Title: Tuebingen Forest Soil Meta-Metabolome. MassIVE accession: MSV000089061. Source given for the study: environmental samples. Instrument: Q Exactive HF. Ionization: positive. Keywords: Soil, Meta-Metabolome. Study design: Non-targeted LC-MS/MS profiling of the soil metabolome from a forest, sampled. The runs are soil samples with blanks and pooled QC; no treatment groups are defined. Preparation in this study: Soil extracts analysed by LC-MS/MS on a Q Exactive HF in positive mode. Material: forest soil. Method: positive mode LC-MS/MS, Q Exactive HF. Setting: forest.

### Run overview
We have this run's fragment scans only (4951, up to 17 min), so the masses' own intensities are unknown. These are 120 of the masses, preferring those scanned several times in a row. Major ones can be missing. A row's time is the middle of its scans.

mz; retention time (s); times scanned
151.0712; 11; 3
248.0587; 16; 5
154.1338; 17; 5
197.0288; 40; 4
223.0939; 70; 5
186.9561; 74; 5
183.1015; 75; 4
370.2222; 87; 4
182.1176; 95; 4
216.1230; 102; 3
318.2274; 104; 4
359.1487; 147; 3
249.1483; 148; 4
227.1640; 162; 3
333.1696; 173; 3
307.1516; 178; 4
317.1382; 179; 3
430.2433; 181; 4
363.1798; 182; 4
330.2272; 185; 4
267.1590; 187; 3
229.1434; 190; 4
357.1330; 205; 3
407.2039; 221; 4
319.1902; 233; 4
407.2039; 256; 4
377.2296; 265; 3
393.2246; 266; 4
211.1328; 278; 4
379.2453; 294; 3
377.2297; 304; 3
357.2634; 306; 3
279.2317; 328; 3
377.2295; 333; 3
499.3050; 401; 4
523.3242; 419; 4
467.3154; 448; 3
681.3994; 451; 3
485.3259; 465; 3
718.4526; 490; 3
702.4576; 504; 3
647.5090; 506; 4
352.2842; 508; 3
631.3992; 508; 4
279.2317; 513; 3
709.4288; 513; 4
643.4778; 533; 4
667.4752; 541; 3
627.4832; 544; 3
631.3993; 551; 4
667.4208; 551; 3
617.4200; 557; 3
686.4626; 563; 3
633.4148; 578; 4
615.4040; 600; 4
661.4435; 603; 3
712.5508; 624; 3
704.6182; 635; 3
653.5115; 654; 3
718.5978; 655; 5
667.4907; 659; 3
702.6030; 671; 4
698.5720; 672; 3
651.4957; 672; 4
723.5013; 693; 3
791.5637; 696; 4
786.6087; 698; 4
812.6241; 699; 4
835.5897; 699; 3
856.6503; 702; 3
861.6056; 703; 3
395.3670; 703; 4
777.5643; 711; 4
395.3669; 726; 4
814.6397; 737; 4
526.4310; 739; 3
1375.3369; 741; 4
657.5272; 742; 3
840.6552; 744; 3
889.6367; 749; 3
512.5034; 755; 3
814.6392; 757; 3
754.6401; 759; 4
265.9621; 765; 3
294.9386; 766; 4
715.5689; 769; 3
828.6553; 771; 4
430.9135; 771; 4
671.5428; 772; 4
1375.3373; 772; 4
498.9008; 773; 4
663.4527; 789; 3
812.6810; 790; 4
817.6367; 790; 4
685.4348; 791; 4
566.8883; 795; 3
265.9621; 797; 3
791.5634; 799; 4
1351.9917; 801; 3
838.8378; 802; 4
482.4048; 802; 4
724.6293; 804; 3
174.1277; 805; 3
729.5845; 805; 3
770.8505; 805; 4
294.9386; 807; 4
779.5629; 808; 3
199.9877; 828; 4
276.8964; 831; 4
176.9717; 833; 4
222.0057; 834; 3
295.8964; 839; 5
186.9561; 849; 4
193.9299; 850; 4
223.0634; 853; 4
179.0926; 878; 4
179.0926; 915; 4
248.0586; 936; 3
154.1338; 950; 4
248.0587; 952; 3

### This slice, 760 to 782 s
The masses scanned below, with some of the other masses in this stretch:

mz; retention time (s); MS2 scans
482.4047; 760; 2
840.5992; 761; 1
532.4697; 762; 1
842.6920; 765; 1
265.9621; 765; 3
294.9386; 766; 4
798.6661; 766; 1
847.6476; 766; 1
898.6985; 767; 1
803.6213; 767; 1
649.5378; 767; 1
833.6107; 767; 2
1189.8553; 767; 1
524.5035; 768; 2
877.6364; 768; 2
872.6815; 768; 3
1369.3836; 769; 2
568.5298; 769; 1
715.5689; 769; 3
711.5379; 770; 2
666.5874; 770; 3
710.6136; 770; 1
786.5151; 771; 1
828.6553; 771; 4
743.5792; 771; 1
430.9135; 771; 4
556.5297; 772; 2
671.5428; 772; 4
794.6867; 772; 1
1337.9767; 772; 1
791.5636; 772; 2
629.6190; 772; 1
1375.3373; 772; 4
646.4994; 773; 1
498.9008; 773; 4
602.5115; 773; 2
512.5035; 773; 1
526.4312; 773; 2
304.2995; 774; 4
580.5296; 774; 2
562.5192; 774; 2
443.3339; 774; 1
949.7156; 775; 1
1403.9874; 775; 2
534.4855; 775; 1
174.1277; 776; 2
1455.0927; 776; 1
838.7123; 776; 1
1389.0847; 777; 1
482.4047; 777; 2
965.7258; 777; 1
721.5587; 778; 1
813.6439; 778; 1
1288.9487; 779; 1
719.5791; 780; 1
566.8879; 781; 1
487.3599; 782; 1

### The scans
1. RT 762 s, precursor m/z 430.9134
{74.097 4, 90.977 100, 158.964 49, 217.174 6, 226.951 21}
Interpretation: Reads as salt cluster ion.

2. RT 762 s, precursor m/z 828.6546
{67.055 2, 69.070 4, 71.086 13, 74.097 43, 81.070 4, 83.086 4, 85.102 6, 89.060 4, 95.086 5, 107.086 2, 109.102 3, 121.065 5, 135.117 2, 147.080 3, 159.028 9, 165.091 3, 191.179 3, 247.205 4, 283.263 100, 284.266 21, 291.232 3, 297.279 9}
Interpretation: Small ions: 121.065 C8H9O+, 85.102 C6H13+.

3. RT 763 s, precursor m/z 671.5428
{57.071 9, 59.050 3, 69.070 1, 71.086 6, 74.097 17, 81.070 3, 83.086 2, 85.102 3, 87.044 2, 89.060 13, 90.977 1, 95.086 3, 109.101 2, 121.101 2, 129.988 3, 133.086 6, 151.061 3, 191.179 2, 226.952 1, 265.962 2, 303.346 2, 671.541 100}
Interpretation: Small ions: 151.061 C6H7N4O+, 109.101 C8H13+, 95.086 C7H11+, 89.060 C4H9O2+, 87.044 C4H7O2+, 83.086 C6H11+, 81.070 C6H9+, 74.097 C4H12N+, 71.086 C5H11+. Possible markers: 89.060 (polyethylene glycol unit).

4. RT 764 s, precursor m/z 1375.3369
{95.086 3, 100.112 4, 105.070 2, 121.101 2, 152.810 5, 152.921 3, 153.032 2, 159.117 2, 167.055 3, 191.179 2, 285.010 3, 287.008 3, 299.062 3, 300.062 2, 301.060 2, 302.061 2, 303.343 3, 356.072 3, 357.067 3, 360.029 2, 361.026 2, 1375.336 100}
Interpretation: Small ions: 105.070 C8H9+, 100.112 C6H14N+, 95.086 C7H11+.

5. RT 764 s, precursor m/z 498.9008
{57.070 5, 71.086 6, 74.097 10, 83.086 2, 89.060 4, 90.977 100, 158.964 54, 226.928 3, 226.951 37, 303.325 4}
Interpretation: Reads as salt cluster ion.

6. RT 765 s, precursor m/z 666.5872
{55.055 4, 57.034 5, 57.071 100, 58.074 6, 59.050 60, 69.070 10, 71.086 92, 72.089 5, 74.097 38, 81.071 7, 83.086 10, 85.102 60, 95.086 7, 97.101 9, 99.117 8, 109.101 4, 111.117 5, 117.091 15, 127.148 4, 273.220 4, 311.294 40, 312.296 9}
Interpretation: Small ions: 117.091 C6H13O2+, 111.117 C8H15+, 99.117 C7H15+, 97.101 C7H13+, 95.086 C7H11+, 85.102 C6H13+, 83.086 C6H11+, 74.097 C4H12N+, 69.070 C5H9+.

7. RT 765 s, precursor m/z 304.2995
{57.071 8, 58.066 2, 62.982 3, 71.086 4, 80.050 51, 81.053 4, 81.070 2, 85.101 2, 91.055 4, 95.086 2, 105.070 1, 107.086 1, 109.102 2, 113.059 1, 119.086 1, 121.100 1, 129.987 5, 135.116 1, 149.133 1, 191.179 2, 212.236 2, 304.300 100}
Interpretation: [M]+ of C21H38N: Cetylpyridinium, CCCCCCCCCCCCCCCC[n+]1ccccc1, or an isomer much like it.
Fragment ions: 304.300: precursor; 91.055: C7H7+; 80.050: C5H6N+; 71.086: C5H11+; 57.071: C4H9+

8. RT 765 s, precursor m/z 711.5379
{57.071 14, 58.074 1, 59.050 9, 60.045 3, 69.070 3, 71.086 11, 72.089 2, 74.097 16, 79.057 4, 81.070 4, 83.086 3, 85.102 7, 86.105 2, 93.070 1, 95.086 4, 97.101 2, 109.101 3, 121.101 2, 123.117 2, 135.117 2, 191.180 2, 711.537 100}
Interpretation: Small ions: 109.101 C8H13+, 97.101 C7H13+, 95.086 C7H11+, 93.070 C7H9+, 85.102 C6H13+, 83.086 C6H11+, 81.070 C6H9+, 74.097 C4H12N+, 71.086 C5H11+, 69.070 C5H9+, 60.045 C2H6NO+.

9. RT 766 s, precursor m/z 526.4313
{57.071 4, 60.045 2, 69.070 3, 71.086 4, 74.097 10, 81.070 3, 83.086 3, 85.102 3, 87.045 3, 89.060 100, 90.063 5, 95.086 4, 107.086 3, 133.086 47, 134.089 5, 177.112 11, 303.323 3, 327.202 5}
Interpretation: Ion C27H60NO8+, likely [M+NH4]+ of C27H56O8; structure open.
Possible structures for C27H56O8 [M+NH4]+ (probability): CCCCCCCCCCCCCOCCOCCOCCOCCOCCOCCOCCO: 0.19; CCCCCCCCCCCC(C)OCCOCCOCCOCCOCCOCCOCCO (in silico): 0.10; other: 0.71
Fragment ions: 327.202: C14H31O8+; 71.086: C5H11+; 57.071: C4H9+

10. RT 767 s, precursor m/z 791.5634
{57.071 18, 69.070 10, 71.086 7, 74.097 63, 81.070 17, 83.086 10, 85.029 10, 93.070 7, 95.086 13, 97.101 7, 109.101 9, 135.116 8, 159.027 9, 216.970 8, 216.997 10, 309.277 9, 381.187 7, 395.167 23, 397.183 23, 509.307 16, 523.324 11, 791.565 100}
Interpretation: Small ions: 109.101 C8H13+, 97.101 C7H13+, 95.086 C7H11+, 93.070 C7H9+, 85.029 C4H5O2+, 83.086 C6H11+, 81.070 C6H9+, 71.086 C5H11+.

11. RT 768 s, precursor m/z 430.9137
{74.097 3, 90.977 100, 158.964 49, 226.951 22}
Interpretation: Reads as salt cluster ion.

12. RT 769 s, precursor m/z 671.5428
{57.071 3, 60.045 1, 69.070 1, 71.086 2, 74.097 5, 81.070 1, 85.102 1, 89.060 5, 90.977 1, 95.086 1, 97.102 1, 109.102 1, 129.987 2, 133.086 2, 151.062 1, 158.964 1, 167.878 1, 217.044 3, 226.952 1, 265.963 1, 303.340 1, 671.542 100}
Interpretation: Small ions: 151.062 C6H7N4O+, 109.102 C8H13+, 97.102 C7H13+, 95.086 C7H11+, 89.060 C4H9O2+, 85.102 C6H13+, 81.070 C6H9+, 71.086 C5H11+, 69.070 C5H9+, 60.045 C2H6NO+. Possible markers: 89.060 (polyethylene glycol unit).

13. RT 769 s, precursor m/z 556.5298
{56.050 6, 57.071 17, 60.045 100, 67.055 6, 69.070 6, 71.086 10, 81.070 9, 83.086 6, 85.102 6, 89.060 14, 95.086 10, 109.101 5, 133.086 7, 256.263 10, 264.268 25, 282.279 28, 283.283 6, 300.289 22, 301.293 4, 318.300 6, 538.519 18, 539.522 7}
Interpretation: Likely the lipid Cer 34:0;O3 (C34H69NO4, [M+H]+).
Fragment ions: 538.519: C34H68NO3+ (H2O lost); 318.300: C18H40NO3+; 300.289: C18H38NO2+; 282.279: C18H36NO+; 264.268: C18H34N+; 256.263: C16H34NO+; 109.101: C8H13+; 95.086: C7H11+; 85.102: C6H13+; 83.086: C6H11+; 81.070: C6H9+; 71.086: C5H11+; 69.070: C5H9+; 67.055: C5H7+; 60.045: C2H6NO+; 57.071: C4H9+; 56.050: C3H6N+

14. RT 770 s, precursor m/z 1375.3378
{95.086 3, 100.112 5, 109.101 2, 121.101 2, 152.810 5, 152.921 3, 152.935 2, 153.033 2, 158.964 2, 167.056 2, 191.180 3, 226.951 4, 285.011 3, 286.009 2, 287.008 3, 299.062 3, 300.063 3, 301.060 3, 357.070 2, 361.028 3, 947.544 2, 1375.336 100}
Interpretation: Small ions: 109.101 C8H13+, 100.112 C6H14N+, 95.086 C7H11+.

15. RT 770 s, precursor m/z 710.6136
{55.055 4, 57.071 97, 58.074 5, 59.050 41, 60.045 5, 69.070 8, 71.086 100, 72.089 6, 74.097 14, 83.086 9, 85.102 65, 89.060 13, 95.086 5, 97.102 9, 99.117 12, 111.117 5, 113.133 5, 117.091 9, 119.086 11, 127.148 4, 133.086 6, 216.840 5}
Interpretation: Ion formula probably C39H84NO9+.
Fragment ions: 127.148: C9H19+; 119.086: C9H11+; 117.091: C6H13O2+; 113.133: C8H17+; 111.117: C8H15+; 99.117: C7H15+; 97.102: C7H13+; 95.086: C7H11+; 85.102: C6H13+; 83.086: C6H11+; 71.086: C5H11+; 69.070: C5H9+; 59.050: C3H7O+; 57.071: C4H9+

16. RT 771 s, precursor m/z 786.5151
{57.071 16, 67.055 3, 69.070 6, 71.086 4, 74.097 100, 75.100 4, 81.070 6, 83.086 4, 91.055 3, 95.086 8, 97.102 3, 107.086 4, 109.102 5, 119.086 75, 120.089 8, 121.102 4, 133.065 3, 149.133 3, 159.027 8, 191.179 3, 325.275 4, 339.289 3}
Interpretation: Small ions: 119.086 C9H11+, 95.086 C7H11+, 74.097 C4H12N+, 69.070 C5H9+.

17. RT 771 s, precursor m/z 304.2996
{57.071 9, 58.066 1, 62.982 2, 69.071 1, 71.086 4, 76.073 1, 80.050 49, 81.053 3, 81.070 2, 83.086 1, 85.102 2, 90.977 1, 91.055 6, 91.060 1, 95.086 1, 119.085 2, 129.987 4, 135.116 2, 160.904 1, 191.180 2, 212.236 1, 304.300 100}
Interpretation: [M]+ of C21H38N: Cetylpyridinium, CCCCCCCCCCCCCCCC[n+]1ccccc1, or an isomer much like it.
Fragment ions: 304.300: precursor; 91.055: C7H7+; 80.050: C5H6N+; 71.086: C5H11+; 57.071: C4H9+

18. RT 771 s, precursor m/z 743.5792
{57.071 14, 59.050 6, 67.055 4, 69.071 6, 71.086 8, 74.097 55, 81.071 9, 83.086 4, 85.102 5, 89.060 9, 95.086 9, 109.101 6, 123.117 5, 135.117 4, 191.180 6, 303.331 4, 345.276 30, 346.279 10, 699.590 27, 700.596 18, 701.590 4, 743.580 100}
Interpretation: Neutral losses: CO2 to 699.590. Small ions: 109.101 C8H13+, 95.086 C7H11+, 89.060 C4H9O2+, 85.102 C6H13+, 83.086 C6H11+, 67.055 C5H7+. Possible markers: 89.060 (polyethylene glycol unit).

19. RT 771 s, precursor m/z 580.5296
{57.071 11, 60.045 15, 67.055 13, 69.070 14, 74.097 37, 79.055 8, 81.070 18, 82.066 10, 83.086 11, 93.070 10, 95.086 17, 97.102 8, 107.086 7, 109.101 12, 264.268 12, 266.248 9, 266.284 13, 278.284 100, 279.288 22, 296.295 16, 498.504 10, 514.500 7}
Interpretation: A weak lead: Cer 36:2;O3, C36H69NO4, [M+H]+.
Fragment ions: 514.500: C35H64NO+; 498.504: C35H64N+; 296.295: C19H38NO+; 278.284: C19H36N+; 266.284: C18H36N+; 266.248: C17H32NO+; 109.101: C8H13+; 107.086: C8H11+; 97.102: C7H13+; 95.086: C7H11+; 93.070: C7H9+; 83.086: C6H11+; 82.066: C5H8N+; 81.070: C6H9+; 79.055: C6H7+; 74.097: C4H12N+; 69.070: C5H9+; 67.055: C5H7+; 60.045: C2H6NO+; 57.071: C4H9+

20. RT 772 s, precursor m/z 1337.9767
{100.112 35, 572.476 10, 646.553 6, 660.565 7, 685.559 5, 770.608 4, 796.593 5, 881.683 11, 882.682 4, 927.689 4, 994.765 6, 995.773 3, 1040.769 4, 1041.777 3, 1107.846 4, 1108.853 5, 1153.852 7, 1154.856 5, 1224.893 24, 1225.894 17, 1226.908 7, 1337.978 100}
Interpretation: Small ions: 100.112 C6H14N+.

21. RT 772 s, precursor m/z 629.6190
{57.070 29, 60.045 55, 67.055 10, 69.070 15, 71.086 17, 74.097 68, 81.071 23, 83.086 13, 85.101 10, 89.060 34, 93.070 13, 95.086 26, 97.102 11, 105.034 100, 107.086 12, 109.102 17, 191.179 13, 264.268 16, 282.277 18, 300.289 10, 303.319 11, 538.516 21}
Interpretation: Small ions: 109.102 C8H13+, 107.086 C8H11+, 97.102 C7H13+, 95.086 C7H11+, 93.070 C7H9+, 89.060 C4H9O2+, 85.101 C6H13+, 83.086 C6H11+. Possible markers: 89.060 (polyethylene glycol unit).

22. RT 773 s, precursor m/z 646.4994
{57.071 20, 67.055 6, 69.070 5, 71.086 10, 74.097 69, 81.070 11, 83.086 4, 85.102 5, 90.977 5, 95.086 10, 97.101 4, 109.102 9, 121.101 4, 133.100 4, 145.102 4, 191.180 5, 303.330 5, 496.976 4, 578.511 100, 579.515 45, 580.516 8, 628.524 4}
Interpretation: Small ions: 109.102 C8H13+, 95.086 C7H11+, 81.070 C6H9+, 71.086 C5H11+, 69.070 C5H9+.

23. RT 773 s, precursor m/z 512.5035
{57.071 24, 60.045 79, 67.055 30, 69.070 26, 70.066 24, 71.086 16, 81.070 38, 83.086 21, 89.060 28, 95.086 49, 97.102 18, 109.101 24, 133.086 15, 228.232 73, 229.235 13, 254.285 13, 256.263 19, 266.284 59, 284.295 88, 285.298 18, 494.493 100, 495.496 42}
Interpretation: Ion C32H66NO3+, likely [M+H]+ of C32H65NO3; structure open.
Fragment ions: 494.493: C32H64NO2+ (H2O lost); 284.295: C18H38NO+; 266.284: C18H36N+; 256.263: C16H34NO+; 254.285: C17H36N+; 228.232: C14H30NO+; 109.101: C8H13+; 97.102: C7H13+; 95.086: C7H11+; 83.086: C6H11+; 81.070: C6H9+; 71.086: C5H11+; 70.066: C4H8N+; 69.070: C5H9+; 67.055: C5H7+; 60.045: C2H6NO+; 57.071: C4H9+

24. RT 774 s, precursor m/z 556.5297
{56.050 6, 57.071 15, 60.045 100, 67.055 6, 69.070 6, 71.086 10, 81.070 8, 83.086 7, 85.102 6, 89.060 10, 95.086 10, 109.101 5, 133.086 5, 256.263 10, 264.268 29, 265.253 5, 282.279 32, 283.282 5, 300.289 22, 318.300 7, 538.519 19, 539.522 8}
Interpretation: Likely the lipid Cer 34:0;O3 (C34H69NO4, [M+H]+).
Fragment ions: 538.519: C34H68NO3+ (H2O lost); 318.300: C18H40NO3+; 300.289: C18H38NO2+; 282.279: C18H36NO+; 265.253: C18H33O+; 264.268: C18H34N+; 256.263: C16H34NO+; 109.101: C8H13+; 95.086: C7H11+; 85.102: C6H13+; 83.086: C6H11+; 81.070: C6H9+; 71.086: C5H11+; 69.070: C5H9+; 67.055: C5H7+; 60.045: C2H6NO+; 57.071: C4H9+; 56.050: C3H6N+

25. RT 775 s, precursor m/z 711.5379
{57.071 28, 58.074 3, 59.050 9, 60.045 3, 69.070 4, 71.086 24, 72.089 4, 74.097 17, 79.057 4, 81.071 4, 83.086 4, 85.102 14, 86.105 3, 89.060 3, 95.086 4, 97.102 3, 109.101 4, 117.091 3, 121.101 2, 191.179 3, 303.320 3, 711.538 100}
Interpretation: Small ions: 117.091 C6H13O2+, 109.101 C8H13+, 97.102 C7H13+, 89.060 C4H9O2+, 85.102 C6H13+, 69.070 C5H9+, 60.045 C2H6NO+.

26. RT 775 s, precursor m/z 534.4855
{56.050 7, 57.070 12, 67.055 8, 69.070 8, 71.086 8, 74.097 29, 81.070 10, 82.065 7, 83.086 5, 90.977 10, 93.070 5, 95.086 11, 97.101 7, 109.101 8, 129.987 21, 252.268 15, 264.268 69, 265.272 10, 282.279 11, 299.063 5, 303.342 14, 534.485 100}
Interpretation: Comes out with scan 23, and together they fit one molecule, C32H65NO3, as [M+H]+ there and [M+Na]+ here. Likely the lipid Cer 32:0;O2 (C32H65NO3, [M+Na]+). Another ion of the same compound would help confirm this.
Fragment ions: 534.485: precursor; 282.279: C18H36NO+; 264.268: C18H34N+; 252.268: C17H34N+; 109.101: C8H13+; 97.101: C7H13+; 95.086: C7H11+; 93.070: C7H9+; 83.086: C6H11+; 82.065: C5H8N+; 81.070: C6H9+; 74.097: C4H12N+; 71.086: C5H11+; 69.070: C5H9+; 67.055: C5H7+; 57.070: C4H9+; 56.050: C3H6N+

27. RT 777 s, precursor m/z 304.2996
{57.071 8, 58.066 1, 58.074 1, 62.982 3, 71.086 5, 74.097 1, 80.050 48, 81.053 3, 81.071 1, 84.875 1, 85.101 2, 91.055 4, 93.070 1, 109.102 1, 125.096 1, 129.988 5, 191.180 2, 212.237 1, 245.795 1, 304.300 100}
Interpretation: [M]+ of C21H38N: Cetylpyridinium, CCCCCCCCCCCCCCCC[n+]1ccccc1, or an isomer much like it. Class: Pyridines and derivatives.
Fragment ions: 304.300: precursor; 191.180: C14H23+; 91.055: C7H7+; 85.101: C6H13+; 80.050: C5H6N+; 71.086: C5H11+; 57.071: C4H9+

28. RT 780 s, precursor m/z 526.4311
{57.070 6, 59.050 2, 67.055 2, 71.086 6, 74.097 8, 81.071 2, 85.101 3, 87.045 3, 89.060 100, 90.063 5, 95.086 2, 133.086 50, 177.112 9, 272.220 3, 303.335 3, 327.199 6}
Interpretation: Ion C27H60NO8+, likely [M+NH4]+ of C27H56O8; structure open. Class: Organooxygen compounds.
Possible structures for C27H56O8 [M+NH4]+ (probability): CCCCCCCCCCCCCOCCOCCOCCOCCOCCOCCOCCO: 0.19; CCCCCCCCCCCC(C)OCCOCCOCCOCCOCCOCCOCCO (in silico): 0.10; other: 0.71
Fragment ions: 71.086: C5H11+; 57.070: C4H9+

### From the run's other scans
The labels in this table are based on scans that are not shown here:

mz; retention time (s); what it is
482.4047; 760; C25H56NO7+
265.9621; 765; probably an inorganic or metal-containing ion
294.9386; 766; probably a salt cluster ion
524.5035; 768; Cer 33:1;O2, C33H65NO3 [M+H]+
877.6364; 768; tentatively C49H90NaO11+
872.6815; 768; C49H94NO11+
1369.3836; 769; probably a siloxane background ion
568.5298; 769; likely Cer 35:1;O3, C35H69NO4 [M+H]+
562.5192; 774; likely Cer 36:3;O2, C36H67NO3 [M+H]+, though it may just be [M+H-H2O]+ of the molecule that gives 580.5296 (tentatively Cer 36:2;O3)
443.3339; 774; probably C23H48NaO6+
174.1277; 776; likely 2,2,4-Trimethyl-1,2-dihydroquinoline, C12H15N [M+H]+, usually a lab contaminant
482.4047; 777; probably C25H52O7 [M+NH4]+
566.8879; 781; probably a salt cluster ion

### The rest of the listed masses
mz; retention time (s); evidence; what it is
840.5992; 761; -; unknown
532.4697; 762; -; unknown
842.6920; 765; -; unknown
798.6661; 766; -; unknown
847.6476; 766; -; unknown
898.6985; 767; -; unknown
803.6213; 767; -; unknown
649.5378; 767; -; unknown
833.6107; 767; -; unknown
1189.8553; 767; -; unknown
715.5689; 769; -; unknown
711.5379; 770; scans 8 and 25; unknown
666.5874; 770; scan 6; unknown
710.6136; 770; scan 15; tentatively C39H84NO9+
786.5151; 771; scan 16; unknown
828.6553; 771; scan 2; unknown
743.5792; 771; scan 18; unknown
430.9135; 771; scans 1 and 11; probably a salt cluster ion
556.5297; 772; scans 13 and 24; likely Cer 34:0;O3, C34H69NO4 [M+H]+
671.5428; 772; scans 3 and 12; unknown
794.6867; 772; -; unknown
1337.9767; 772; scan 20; unknown
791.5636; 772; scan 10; unknown
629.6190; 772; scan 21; unknown
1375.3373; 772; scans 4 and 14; unknown
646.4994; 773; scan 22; unknown
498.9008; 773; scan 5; probably a salt cluster ion
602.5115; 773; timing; probably [M+Na]+ of the molecule that gives 580.5296 (tentatively Cer 36:2;O3)
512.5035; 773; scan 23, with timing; probably [M+H]+ of the molecule that gives 534.4855 (likely Cer 32:0;O2)
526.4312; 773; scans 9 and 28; probably C27H56O8 [M+NH4]+
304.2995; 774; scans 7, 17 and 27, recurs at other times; Cetylpyridinium or an isomer, C21H38N [M]+, usually a lab contaminant (perhaps background, or a peak's tail)
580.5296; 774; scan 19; tentatively Cer 36:2;O3, C36H69NO4 [M+H]+
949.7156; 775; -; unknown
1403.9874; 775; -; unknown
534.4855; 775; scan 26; likely Cer 32:0;O2, C32H65NO3 [M+Na]+
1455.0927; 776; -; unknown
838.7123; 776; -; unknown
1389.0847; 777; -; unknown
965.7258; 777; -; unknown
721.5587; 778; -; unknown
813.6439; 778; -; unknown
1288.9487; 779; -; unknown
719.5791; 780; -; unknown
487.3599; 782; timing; probably [M+Na]+ of the molecule that gives 482.4047 (C25H52O7)

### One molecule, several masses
- At 774 s, 2 masses probably come from one molecule, tentatively Cer 36:2;O3 (C36H69NO4): 580.5296 [M+H]+ and 602.5115 [M+Na]+.
- At 775 s, 2 masses probably come from one molecule, likely Cer 32:0;O2 (C32H65NO3): 534.4855 [M+Na]+ and 512.5035 [M+H]+.
- At 777 s, 2 masses probably come from one molecule, C25H52O7: 482.4047 [M+NH4]+ and 487.3599 [M+Na]+.